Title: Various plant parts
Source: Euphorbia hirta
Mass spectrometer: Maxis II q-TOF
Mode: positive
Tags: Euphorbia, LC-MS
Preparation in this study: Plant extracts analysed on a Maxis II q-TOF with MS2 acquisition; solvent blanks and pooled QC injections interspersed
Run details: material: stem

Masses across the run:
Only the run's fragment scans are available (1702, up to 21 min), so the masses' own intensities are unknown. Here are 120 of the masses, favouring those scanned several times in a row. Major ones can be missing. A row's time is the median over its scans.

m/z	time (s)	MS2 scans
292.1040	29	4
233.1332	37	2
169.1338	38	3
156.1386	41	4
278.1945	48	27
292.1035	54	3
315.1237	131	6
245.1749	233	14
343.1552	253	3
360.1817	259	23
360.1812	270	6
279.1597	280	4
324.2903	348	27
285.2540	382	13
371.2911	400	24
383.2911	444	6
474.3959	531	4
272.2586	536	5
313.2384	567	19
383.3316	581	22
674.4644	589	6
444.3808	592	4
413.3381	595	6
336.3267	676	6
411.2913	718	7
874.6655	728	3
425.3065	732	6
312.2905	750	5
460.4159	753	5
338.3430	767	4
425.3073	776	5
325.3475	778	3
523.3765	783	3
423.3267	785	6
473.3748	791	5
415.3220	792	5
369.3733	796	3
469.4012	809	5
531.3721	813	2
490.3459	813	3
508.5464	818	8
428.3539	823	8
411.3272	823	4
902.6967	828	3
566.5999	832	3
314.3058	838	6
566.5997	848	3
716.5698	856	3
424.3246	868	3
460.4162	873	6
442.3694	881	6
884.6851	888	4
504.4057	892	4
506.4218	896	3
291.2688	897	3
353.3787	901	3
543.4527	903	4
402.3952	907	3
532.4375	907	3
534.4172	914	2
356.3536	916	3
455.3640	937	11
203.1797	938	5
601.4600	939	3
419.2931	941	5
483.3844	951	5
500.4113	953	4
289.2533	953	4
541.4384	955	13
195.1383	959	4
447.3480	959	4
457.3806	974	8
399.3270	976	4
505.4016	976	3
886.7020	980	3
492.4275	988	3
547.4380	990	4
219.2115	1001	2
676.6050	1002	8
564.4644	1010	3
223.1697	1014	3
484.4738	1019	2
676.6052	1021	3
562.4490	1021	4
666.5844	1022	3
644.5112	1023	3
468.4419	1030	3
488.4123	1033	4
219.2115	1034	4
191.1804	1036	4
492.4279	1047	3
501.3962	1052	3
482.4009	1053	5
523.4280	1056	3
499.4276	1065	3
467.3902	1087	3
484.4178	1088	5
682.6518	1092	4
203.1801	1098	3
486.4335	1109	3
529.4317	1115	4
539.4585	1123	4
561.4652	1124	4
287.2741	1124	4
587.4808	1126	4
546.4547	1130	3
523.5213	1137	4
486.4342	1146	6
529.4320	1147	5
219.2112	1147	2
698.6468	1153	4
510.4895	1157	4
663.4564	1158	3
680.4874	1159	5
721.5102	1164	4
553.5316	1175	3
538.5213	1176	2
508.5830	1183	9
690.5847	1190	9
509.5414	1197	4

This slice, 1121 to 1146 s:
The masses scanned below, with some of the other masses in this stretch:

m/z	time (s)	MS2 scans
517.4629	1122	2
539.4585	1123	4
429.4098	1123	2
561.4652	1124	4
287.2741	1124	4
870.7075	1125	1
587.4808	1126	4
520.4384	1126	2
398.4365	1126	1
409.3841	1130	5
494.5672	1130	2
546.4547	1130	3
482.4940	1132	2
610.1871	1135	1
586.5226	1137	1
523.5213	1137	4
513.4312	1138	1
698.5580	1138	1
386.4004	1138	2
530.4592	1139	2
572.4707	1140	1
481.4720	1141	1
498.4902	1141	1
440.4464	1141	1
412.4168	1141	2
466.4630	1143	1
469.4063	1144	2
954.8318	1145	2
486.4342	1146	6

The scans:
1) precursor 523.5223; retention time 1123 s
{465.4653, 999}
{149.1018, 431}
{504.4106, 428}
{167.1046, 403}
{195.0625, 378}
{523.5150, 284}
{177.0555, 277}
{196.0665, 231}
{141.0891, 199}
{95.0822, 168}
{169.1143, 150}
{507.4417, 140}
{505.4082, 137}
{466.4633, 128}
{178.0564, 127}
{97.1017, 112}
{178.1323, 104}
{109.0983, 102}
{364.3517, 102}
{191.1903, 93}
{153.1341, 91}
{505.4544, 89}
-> Ion formula probably C33H67N2O2+. Another ion of the same compound would help confirm this. Some main peaks are unassigned, so the spectrum may be mixed.

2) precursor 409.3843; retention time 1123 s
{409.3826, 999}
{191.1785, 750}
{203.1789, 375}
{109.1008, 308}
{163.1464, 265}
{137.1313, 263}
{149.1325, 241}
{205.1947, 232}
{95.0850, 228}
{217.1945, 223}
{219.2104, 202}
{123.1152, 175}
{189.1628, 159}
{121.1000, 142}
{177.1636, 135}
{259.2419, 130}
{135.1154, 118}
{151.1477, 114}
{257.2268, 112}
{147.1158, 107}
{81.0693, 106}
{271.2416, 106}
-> Composition C30H49+; not identified further.
Peak assignments:
409.3826: C30H49+ precursor
271.2416: C20H31+
259.2419: C19H31+
257.2268: C19H29+
219.2104: C16H27+
217.1945: C16H25+
205.1947: C15H25+
203.1789: C15H23+
191.1785: C14H23+
189.1628: C14H21+
177.1636: C13H21+
163.1464: C12H19+
151.1477: C11H19+
147.1158: C11H15+
137.1313: C10H17+
135.1154: C10H15+
123.1152: C9H15+
121.1000: C9H13+
109.1008: C8H13+
95.0850: C7H11+
81.0693: C6H9+

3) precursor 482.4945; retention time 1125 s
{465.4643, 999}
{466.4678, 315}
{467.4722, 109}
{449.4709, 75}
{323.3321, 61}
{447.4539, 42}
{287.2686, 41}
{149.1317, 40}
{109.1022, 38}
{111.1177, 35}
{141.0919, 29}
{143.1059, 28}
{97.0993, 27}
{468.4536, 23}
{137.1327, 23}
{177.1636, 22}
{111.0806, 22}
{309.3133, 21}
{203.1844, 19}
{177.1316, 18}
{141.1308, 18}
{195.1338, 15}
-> C31H64NO2+; most likely C31H60O2 as [M+NH4]+. No structure assigned.
Peak assignments:
465.4643: C31H61O2+
447.4539: C31H59O+
323.3321: C22H43O+
Ranked candidates for C31H60O2 [M+NH4]+:
8% 12,14-Hentriacontanedione, CCCCCCCCCCCCCCCCCC(=O)CC(=O)CCCCCCCCCCC
5% hentriacontane-2,20-dione, CCCCCCCCCCCC(=O)CCCCCCCCCCCCCCCCCC(C)=O
3% hentriacontane-2,18-dione, CCCCCCCCCCCCCC(=O)CCCCCCCCCCCCCCCC(C)=O
84% not listed

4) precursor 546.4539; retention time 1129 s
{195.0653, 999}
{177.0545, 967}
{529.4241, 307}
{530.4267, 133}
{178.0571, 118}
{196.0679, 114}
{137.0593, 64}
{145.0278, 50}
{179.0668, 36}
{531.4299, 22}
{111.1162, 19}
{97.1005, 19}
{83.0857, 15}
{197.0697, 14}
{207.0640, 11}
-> C34H60NO4+; most likely C34H56O4 as [M+NH4]+. No structure assigned. Likely class: Cinnamic acids and derivatives.
Peak assignments:
529.4241: C34H57O4+
195.0653: C10H11O4+
177.0545: C10H9O3+
145.0278: C9H5O2+
137.0593: C8H9O2+

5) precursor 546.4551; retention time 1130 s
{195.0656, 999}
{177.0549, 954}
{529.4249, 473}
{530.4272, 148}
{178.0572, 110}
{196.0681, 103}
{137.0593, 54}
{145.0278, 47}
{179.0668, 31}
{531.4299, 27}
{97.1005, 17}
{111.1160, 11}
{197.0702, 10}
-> C34H60NO4+; most likely C34H56O4 as [M+NH4]+. No structure assigned.
Peak assignments:
529.4249: C34H57O4+
195.0656: C10H11O4+
177.0549: C10H9O3+
145.0278: C9H5O2+
137.0593: C8H9O2+

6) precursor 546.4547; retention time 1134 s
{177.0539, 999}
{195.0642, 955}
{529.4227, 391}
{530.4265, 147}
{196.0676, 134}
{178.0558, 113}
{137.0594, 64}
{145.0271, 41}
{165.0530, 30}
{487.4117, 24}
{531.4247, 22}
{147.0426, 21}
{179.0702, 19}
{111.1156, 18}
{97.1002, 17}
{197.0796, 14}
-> C34H60NO4+; most likely C34H56O4 as [M+NH4]+. No structure assigned. Likely class: Cinnamic acids and derivatives.
Peak assignments:
529.4227: C34H57O4+
195.0642: C10H11O4+
177.0539: C10H9O3+
145.0271: C9H5O2+
137.0594: C8H9O2+

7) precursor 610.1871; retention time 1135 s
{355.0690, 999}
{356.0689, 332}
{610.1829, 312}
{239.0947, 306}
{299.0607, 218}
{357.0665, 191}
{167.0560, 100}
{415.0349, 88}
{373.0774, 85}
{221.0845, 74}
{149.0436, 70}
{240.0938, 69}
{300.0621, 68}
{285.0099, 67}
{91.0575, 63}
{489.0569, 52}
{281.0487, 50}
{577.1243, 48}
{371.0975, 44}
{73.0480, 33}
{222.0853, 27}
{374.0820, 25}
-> Reads as siloxane background ion.

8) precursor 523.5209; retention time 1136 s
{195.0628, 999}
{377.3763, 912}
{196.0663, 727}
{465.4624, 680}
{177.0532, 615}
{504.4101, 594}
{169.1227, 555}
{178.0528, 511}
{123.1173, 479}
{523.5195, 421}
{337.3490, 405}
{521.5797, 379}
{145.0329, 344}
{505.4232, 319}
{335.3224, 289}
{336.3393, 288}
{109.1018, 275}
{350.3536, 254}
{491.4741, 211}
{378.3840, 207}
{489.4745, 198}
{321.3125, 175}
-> Composition C33H67N2O2+; not identified further. Another ion of the same compound would help confirm this.

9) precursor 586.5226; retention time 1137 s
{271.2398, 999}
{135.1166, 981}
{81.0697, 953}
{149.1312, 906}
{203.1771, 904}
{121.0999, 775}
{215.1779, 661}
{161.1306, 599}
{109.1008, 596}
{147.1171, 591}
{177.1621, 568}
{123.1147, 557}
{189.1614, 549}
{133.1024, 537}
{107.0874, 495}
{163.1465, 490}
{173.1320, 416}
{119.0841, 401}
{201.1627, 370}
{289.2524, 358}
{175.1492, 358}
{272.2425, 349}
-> C38H68NO3+; most likely C38H64O3 as [M+NH4]+. No structure assigned. Likely class: Prenol lipids.
Peak assignments:
289.2524: C20H33O+
271.2398: C20H31+
215.1779: C16H23+
201.1627: C15H21+
177.1621: C13H21+
173.1320: C13H17+
163.1465: C12H19+
147.1171: C11H15+
135.1166: C10H15+
121.0999: C9H13+
119.0841: C9H11+
109.1008: C8H13+
81.0697: C6H9+
Ranked candidates for C38H64O3 [M+NH4]+:
10% CC(C)=CCCC(C)=CCCC(C)=CCCC(C)=CCCC(C)=CCCC(C)=CCCC(C)=CCOCC(O)CO
90% not listed

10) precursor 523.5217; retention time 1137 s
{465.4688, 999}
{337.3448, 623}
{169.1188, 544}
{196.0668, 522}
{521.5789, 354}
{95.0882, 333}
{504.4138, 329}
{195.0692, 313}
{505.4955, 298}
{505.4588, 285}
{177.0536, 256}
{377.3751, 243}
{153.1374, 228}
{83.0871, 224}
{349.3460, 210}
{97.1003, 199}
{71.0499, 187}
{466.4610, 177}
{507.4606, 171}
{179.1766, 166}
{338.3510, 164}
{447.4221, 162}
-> Composition C33H67N2O2+; not identified further. Another ion of the same compound would help confirm this.

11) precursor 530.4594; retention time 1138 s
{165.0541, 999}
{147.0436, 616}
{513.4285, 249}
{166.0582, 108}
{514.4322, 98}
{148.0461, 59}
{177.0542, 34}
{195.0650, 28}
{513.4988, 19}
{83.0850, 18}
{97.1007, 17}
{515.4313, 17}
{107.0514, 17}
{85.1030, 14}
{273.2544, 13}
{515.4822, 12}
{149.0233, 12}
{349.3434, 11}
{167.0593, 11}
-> Composition C34H60NO3+; not identified further.
Peak assignments:
513.4285: C34H57O3+
165.0541: C9H9O3+
147.0436: C9H7O2+

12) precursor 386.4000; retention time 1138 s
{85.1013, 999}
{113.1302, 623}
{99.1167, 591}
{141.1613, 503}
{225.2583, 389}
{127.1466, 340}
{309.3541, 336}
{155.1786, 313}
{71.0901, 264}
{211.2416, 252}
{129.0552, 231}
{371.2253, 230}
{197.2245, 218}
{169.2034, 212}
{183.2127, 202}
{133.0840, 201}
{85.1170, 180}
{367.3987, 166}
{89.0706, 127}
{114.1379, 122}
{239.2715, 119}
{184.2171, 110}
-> [M+NH4]+ of C24H48O2; a weak lead is lignoceric acid, CCCCCCCCCCCCCCCCCCCCCCCC(=O)O or something close to it.

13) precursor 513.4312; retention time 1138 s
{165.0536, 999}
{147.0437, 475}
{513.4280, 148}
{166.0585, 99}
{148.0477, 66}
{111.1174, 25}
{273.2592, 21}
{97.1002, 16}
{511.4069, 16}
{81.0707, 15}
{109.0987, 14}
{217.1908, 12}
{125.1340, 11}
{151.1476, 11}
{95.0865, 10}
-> Ion formula probably C34H57O3+.
Peak assignments:
513.4280: C34H57O3+ precursor
165.0536: C9H9O3+
147.0437: C9H7O2+

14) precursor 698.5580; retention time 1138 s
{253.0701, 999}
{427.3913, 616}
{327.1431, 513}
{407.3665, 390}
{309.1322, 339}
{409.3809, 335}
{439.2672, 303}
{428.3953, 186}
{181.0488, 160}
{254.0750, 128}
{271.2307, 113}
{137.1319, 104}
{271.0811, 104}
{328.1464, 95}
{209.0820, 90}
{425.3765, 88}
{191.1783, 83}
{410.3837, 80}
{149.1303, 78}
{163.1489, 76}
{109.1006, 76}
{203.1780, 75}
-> C40H76NO8+; most likely C40H72O8 as [M+NH4]+. No structure assigned. A better scan would help confirm this.
Peak assignments:
327.1431: C16H23O7+
309.1322: C16H21O6+
271.0811: C12H15O7+
253.0701: C12H13O6+
203.1780: C15H23+
191.1783: C14H23+
181.0488: C9H9O4+
137.1319: C10H17+
109.1006: C8H13+

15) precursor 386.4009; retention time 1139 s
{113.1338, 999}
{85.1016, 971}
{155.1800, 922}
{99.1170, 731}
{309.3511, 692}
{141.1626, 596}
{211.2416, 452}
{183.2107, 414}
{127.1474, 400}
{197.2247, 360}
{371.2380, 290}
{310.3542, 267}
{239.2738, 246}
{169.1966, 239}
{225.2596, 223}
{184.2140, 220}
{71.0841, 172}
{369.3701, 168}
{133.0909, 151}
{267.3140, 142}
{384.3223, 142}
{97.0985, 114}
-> C24H52NO2+; most likely C24H48O2 as [M+NH4]+. No structure assigned.
Peak assignments:
369.3701: C24H49O2+
309.3511: C22H45+
239.2738: C17H35+
211.2416: C15H31+
197.2247: C14H29+
183.2107: C13H27+
155.1800: C11H23+
141.1626: C10H21+
127.1474: C9H19+
99.1170: C7H15+
85.1016: C6H13+
71.0841: C5H11+

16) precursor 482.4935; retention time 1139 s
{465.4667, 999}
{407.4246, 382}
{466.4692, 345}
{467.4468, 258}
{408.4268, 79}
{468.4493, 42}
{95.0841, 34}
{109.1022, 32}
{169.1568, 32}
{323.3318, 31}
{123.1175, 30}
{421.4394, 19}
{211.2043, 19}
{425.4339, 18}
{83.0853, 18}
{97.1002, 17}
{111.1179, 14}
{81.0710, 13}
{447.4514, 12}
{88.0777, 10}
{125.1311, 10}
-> Composition C31H64NO2+; not identified further. May be an in-source fragment.
Peak assignments:
465.4667: C31H61O2+
407.4246: C28H55O+

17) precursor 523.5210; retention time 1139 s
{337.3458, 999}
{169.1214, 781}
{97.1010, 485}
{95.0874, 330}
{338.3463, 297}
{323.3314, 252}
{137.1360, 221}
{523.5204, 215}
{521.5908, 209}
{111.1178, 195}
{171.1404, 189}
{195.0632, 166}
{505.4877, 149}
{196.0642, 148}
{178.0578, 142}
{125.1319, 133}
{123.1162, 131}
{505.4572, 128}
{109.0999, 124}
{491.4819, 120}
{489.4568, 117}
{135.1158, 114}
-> Composition C33H67N2O2+; not identified further. Another ion of the same compound would help confirm this.
Peak assignments:
523.5204: C33H67N2O2+ precursor
337.3458: C23H45O+
323.3314: C22H43O+
169.1214: C10H17O2+
135.1158: C10H15+
125.1319: C9H17+
123.1162: C9H15+
109.0999: C8H13+
97.1010: C7H13+

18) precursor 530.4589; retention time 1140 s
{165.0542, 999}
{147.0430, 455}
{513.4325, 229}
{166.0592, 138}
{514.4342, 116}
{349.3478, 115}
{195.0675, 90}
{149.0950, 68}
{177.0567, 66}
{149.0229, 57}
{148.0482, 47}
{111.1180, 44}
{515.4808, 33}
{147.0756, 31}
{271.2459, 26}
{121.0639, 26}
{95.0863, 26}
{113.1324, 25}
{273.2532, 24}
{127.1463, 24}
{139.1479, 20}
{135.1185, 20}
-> Composition C34H60NO3+; not identified further.
Peak assignments:
514.4342: C34H58O3+•
513.4325: C34H57O3+
349.3478: C24H45O+
165.0542: C9H9O3+
149.0950: C10H13O+
149.0229: C8H5O3+
147.0430: C9H7O2+

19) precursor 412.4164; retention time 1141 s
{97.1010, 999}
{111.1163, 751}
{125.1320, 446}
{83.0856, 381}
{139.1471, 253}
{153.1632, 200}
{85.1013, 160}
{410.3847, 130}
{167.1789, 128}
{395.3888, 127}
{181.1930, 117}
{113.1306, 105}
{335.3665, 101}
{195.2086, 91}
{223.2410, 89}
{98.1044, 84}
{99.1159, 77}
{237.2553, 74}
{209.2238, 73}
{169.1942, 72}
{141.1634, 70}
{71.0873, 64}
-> C26H54NO2+; most likely C26H50O2 as [M+NH4]+. No structure assigned.
Peak assignments:
395.3888: C26H51O2+
335.3665: C24H47+
237.2553: C17H33+
223.2410: C16H31+
169.1942: C12H25+
167.1789: C12H23+
153.1632: C11H21+
141.1634: C10H21+
139.1471: C10H19+
125.1320: C9H17+
111.1163: C8H15+
99.1159: C7H15+
97.1010: C7H13+
85.1013: C6H13+
83.0856: C6H11+

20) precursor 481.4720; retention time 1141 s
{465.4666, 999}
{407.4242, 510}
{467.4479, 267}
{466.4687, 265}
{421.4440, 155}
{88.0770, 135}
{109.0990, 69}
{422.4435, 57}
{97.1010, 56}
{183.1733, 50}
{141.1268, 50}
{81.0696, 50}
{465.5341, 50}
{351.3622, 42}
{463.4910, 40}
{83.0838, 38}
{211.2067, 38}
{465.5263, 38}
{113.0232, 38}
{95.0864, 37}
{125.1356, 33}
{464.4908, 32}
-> Ion formula probably C30H61N2O2+. Another ion of the same compound would help confirm this. Some main peaks are unassigned, so the spectrum may be mixed.

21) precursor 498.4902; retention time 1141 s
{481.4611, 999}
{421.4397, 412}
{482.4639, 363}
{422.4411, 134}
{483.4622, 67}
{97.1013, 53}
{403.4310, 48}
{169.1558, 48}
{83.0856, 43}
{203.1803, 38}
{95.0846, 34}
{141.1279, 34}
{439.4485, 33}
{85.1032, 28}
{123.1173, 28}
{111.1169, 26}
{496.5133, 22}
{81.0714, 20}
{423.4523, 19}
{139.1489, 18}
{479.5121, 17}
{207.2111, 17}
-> C31H64NO3+; most likely C31H60O3 as [M+NH4]+. No structure assigned.
Peak assignments:
481.4611: C31H61O3+
421.4397: C29H57O+
403.4310: C29H55+
97.1013: C7H13+
83.0856: C6H11+

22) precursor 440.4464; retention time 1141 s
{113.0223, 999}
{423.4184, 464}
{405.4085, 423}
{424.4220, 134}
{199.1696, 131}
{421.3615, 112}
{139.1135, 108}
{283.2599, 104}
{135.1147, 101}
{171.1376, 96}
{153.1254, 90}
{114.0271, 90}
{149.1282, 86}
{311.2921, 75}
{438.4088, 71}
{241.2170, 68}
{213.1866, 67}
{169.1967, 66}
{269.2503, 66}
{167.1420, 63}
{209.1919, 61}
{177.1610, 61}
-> C28H58NO2+; most likely C28H54O2 as [M+NH4]+. No structure assigned. Some main peaks are unassigned, so the spectrum may be mixed.

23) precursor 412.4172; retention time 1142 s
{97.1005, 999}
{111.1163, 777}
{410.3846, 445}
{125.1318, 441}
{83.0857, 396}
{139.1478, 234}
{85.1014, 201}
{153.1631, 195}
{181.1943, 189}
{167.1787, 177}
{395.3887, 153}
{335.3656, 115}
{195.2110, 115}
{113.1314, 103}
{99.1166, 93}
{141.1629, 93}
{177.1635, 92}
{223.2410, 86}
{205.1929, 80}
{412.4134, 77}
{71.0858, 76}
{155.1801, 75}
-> C26H54NO2+; most likely C26H50O2 as [M+NH4]+. No structure assigned.
Peak assignments:
412.4134: C26H54NO2+ precursor
395.3887: C26H51O2+
335.3656: C24H47+
223.2410: C16H31+
205.1929: C15H25+
195.2110: C14H27+
181.1943: C13H25+
177.1635: C13H21+
167.1787: C12H23+
155.1801: C11H23+
153.1631: C11H21+
141.1629: C10H21+
139.1478: C10H19+
125.1318: C9H17+
113.1314: C8H17+
111.1163: C8H15+
99.1166: C7H15+
97.1005: C7H13+
85.1014: C6H13+
83.0857: C6H11+
71.0858: C5H11+

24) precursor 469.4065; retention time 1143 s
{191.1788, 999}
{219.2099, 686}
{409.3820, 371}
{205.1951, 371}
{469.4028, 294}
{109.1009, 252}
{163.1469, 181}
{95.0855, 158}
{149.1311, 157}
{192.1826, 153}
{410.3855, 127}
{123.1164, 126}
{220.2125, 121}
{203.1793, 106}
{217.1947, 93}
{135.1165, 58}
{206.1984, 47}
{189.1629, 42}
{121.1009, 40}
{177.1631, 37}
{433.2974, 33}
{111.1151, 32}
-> Composition C32H53O2+; not identified further. Likely class: Prenol lipids.
Peak assignments:
469.4028: C32H53O2+ precursor
409.3820: C30H49+
219.2099: C16H27+
217.1947: C16H25+
205.1951: C15H25+
203.1793: C15H23+
191.1788: C14H23+
189.1629: C14H21+
163.1469: C12H19+
135.1165: C10H15+
123.1164: C9H15+
121.1009: C9H13+
109.1009: C8H13+
95.0855: C7H11+

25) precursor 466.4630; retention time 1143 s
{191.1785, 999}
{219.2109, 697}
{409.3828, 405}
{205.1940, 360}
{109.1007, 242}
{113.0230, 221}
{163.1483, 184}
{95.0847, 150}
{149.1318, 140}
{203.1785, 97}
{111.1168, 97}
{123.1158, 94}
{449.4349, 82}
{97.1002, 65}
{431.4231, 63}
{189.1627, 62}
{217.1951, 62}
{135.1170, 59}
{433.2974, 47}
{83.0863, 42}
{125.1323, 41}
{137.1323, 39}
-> Ion formula probably C30H60NO2+.
Peak assignments:
449.4349: C30H57O2+
431.4231: C30H55O+
219.2109: C16H27+
217.1951: C16H25+
205.1940: C15H25+
203.1785: C15H23+
191.1785: C14H23+
189.1627: C14H21+
163.1483: C12H19+
135.1170: C10H15+
125.1323: C9H17+
123.1158: C9H15+
111.1168: C8H15+
109.1007: C8H13+
97.1002: C7H13+
95.0847: C7H11+
83.0863: C6H11+

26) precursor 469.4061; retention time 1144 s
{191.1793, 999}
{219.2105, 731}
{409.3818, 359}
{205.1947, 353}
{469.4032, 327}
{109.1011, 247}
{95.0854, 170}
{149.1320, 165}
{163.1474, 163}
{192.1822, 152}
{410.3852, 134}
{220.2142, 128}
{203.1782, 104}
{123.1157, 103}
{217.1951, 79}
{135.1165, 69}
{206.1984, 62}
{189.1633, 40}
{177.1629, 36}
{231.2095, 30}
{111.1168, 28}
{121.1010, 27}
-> Composition C32H53O2+; not identified further.
Peak assignments:
469.4032: C32H53O2+ precursor
409.3818: C30H49+
219.2105: C16H27+
217.1951: C16H25+
205.1947: C15H25+
203.1782: C15H23+
191.1793: C14H23+
163.1474: C12H19+
135.1165: C10H15+
123.1157: C9H15+
109.1011: C8H13+
95.0854: C7H11+

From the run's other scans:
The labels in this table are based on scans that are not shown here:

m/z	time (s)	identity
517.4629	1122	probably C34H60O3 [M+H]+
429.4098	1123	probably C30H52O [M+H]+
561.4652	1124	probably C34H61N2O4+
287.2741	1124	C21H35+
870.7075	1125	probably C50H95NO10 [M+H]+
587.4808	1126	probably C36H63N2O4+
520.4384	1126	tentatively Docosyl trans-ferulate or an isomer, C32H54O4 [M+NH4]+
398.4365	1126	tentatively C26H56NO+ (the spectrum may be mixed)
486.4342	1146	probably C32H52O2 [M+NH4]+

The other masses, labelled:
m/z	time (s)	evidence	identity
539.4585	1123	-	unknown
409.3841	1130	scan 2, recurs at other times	C30H49+ (perhaps background, or a peak's tail)
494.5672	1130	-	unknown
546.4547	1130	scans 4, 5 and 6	probably C34H56O4 [M+NH4]+
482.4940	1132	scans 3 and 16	probably C31H60O2 [M+NH4]+
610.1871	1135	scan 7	probably a siloxane background ion
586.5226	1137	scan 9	probably C38H64O3 [M+NH4]+
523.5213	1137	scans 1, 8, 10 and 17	tentatively C33H67N2O2+ (the spectrum may be mixed)
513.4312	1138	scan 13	tentatively C34H57O3+
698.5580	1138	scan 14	probably C40H72O8 [M+NH4]+
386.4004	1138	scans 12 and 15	tentatively lignoceric acid or an isomer, C24H48O2 [M+NH4]+
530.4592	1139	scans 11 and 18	C34H60NO3+
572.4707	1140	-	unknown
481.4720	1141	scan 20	tentatively C30H61N2O2+ (the spectrum may be mixed)
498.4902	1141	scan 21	probably C31H60O3 [M+NH4]+
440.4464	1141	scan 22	probably C28H54O2 [M+NH4]+ (the spectrum may be mixed)
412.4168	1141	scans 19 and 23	probably C26H50O2 [M+NH4]+
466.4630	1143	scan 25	tentatively C30H60NO2+
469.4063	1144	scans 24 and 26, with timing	probably [M+H]+ of the molecule that gives 486.4342 (C32H52O2)
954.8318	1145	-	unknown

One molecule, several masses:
- At 1146 s, 2 masses probably come from one molecule, C32H52O2: 486.4342 [M+NH4]+ and 469.4063 [M+H]+.